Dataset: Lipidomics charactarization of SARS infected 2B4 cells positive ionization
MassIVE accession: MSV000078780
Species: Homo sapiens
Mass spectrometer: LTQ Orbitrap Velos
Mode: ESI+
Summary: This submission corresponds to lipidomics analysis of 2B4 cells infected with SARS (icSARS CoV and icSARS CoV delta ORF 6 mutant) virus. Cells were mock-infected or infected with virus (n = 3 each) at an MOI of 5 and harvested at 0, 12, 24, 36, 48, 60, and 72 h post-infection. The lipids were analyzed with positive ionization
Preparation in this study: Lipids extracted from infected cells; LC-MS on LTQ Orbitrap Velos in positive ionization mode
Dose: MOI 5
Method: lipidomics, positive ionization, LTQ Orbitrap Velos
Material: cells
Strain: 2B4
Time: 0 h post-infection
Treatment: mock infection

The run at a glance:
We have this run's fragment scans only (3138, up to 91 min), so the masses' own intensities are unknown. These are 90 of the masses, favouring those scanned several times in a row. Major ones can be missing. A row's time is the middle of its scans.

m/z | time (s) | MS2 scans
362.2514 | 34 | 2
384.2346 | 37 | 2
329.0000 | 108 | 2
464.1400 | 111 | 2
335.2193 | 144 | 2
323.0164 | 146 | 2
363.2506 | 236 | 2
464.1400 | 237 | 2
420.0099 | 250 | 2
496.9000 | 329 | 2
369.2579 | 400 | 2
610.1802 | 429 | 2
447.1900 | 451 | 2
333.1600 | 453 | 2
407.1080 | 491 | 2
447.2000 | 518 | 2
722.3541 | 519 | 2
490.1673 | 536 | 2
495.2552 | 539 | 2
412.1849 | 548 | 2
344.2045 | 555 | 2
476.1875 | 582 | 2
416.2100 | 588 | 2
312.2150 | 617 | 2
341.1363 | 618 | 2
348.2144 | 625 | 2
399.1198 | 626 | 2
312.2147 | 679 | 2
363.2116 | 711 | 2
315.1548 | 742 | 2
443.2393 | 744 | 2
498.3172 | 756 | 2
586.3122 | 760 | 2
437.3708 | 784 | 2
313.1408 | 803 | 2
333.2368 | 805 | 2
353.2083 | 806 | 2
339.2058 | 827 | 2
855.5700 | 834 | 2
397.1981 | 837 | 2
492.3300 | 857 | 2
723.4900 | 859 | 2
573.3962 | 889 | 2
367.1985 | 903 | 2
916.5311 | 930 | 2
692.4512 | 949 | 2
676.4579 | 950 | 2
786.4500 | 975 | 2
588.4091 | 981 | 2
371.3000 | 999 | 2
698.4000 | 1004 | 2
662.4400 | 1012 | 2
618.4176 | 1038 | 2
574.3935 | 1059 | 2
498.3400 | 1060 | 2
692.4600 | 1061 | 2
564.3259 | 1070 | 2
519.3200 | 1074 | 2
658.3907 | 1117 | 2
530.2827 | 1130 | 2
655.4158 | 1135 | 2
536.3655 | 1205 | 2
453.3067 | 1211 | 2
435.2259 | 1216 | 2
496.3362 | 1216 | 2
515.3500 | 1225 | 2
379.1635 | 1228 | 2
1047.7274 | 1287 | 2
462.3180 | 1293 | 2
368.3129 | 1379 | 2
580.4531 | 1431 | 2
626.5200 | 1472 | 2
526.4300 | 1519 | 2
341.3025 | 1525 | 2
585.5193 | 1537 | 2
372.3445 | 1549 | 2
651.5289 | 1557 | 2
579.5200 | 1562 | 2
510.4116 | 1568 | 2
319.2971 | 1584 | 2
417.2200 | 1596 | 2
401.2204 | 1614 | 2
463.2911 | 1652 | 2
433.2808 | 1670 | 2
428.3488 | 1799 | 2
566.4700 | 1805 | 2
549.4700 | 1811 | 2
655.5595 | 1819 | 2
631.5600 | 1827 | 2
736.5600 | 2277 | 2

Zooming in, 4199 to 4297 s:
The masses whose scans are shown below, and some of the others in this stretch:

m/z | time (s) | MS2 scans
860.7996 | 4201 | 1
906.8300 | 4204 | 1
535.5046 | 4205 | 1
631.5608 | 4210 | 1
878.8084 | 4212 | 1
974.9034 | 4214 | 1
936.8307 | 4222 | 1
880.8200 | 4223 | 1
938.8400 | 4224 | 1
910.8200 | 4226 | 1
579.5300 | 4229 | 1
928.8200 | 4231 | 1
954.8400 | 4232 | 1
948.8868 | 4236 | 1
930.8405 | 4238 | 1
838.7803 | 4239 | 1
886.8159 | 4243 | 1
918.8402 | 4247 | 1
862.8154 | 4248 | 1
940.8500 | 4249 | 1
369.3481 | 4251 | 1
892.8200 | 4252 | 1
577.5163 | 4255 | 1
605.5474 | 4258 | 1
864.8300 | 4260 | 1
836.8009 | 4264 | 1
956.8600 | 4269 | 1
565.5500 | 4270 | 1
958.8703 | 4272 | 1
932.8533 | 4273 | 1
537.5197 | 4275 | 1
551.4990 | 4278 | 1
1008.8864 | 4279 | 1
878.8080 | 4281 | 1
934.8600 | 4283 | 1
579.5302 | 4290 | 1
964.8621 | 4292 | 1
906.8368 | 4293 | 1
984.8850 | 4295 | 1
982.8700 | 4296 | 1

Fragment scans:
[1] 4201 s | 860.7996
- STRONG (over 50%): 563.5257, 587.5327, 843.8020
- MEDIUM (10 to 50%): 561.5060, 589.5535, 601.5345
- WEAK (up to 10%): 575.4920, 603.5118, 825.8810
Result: The ion is C55H106NO5+. (p = 0.96).
Peak formulas, by exact mass: 843.8020: C55H105NO4+• | 589.5535: C39H73O3+ | 561.5060: C36H67NO3+•

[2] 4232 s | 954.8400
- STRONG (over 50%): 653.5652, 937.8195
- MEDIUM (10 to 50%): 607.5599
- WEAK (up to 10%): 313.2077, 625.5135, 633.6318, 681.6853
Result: Ion C61H112NO6+, likely [M+NH4]+ of C61H108O6; structure open. (p = 1.00). Class: Glycerolipids.
Peak formulas, by exact mass: 937.8195: C61H109O6+ (NH3 lost) | 681.6853: C48H89O+ | 653.5652: C40H77O6+ | 633.6318: C46H81+ | 625.5135: C41H69O4+ | 607.5599: C39H75O4+

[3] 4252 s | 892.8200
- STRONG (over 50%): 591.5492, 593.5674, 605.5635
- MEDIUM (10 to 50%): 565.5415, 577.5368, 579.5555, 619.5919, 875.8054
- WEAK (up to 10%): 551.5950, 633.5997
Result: Tentative composition C56H110NO6+.

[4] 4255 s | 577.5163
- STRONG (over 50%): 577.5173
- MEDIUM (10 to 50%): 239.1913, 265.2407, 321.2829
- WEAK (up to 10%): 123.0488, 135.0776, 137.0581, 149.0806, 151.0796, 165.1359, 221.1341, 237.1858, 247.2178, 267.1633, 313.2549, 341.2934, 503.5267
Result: Tentative composition C37H69O4+. This scan alone may not settle the call.

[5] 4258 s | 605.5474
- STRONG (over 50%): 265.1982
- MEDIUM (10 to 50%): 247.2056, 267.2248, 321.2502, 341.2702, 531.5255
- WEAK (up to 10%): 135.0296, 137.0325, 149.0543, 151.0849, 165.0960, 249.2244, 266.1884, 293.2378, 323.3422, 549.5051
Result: Tentative composition C39H73O4+. This scan alone may not settle the call.

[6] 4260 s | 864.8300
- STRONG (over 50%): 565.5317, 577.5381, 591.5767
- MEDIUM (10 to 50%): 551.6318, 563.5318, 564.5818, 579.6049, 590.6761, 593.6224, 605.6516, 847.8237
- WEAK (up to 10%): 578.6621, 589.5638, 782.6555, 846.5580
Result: The ion is C55H110NO5+.

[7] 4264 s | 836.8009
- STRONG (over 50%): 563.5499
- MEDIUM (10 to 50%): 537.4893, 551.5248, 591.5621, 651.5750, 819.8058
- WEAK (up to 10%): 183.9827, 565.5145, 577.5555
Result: The ion is C53H106NO5+.

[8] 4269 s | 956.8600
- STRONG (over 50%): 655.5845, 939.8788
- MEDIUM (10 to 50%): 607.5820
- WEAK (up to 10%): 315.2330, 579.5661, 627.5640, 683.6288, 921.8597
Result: Tentative composition C61H114NO6+. Some main peaks are unassigned, so the spectrum may be mixed.

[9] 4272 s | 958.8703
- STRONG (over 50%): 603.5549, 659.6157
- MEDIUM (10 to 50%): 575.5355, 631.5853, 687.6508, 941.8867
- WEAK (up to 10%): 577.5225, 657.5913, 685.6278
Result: Tentative composition C61H116NO6+. This scan alone may not settle the call. (p = 0.82).
Peak formulas, by exact mass: 687.6508: C45H85NO3+• | 685.6278: C42H85O6+ | 659.6157: C40H83O6+ | 575.5355: C38H71O3+

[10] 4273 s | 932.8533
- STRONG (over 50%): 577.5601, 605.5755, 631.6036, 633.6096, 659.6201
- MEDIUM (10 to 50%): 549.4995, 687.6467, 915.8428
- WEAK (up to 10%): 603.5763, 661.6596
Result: Tentative composition C59H114NO6+.

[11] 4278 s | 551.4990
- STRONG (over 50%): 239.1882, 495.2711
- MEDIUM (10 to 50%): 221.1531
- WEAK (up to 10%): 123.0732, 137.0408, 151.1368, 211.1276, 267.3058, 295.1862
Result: The ion is C35H67O4+. This scan alone may not settle the call.

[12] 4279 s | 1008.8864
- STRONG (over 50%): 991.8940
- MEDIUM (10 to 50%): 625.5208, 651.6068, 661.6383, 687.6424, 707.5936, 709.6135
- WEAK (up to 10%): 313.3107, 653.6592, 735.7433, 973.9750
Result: Tentative composition C65H118NO6+.

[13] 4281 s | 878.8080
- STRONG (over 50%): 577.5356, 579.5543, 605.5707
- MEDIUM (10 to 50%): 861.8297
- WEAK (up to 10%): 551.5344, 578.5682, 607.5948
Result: Tentative composition C55H108NO6+. This scan alone may not settle the call. (p = 0.75).
Peak formulas, by exact mass: 551.5344: C36H71O3+

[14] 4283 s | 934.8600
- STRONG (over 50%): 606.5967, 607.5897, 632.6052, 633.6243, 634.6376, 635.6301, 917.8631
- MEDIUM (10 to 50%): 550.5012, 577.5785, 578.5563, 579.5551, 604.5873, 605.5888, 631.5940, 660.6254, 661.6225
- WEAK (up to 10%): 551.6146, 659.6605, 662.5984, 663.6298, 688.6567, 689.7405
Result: Tentative composition C59H114NO6+. What was isolated is the M+2 isotope of that ion.

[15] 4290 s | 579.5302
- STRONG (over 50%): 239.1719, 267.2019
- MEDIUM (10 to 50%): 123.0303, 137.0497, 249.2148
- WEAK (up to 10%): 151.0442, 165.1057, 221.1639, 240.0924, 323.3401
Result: The ion is C37H71O4+. This scan alone may not settle the call.

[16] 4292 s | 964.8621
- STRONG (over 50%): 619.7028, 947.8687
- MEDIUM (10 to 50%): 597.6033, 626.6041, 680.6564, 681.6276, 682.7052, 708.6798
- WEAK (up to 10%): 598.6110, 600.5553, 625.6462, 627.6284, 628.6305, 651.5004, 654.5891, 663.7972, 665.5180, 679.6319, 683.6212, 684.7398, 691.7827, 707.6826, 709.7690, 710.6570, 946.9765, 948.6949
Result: Tentative composition C63H114NO5+. This ion alone may not settle the call.

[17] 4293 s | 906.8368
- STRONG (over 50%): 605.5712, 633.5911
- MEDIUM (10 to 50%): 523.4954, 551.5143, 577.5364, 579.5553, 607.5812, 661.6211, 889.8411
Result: Tentative composition C57H112NO6+. (p = 0.57)

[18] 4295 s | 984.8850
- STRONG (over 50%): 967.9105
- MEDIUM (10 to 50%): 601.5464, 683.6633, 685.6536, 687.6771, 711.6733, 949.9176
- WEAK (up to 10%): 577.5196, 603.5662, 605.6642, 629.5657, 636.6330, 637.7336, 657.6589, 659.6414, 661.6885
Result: Tentative composition C63H118NO6+. Some main peaks are unassigned, so the spectrum may be mixed.

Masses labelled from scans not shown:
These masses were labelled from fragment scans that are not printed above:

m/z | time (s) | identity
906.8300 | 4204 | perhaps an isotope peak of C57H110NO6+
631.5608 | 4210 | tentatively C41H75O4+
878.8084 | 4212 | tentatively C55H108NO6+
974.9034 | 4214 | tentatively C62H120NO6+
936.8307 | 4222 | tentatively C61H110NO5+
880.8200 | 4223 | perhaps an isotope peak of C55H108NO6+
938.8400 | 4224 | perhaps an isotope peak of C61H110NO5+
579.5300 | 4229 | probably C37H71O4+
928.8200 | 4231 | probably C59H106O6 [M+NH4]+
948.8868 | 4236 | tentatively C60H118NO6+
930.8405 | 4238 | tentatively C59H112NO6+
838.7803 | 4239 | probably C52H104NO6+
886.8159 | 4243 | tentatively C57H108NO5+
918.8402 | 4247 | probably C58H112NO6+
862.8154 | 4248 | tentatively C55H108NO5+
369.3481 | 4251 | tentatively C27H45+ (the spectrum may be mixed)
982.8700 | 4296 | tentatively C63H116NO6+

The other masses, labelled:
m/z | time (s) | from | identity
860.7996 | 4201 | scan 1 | C55H106NO5+
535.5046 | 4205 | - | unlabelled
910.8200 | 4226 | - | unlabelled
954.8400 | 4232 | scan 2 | probably C61H108O6 [M+NH4]+
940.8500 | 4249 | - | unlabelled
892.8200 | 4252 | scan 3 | tentatively C56H110NO6+
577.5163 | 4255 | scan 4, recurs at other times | tentatively C37H69O4+ (perhaps background, or a peak's tail)
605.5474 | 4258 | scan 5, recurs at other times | tentatively C39H73O4+ (perhaps background, or a peak's tail)
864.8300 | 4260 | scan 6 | probably C55H110NO5+
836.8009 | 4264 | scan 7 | probably C53H106NO5+
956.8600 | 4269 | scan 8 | tentatively C61H114NO6+ (the spectrum may be mixed)
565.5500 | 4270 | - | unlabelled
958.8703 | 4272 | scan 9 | tentatively C61H116NO6+
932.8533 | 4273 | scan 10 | tentatively C59H114NO6+
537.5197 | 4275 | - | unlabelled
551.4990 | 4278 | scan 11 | probably C35H67O4+
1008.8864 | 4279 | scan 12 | tentatively C65H118NO6+
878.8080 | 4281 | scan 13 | tentatively C55H108NO6+
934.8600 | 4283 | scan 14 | perhaps an isotope peak of C59H114NO6+
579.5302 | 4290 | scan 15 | probably C37H71O4+
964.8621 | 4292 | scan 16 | tentatively C63H114NO5+
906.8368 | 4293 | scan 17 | tentatively C57H112NO6+
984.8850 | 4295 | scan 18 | tentatively C63H118NO6+ (the spectrum may be mixed)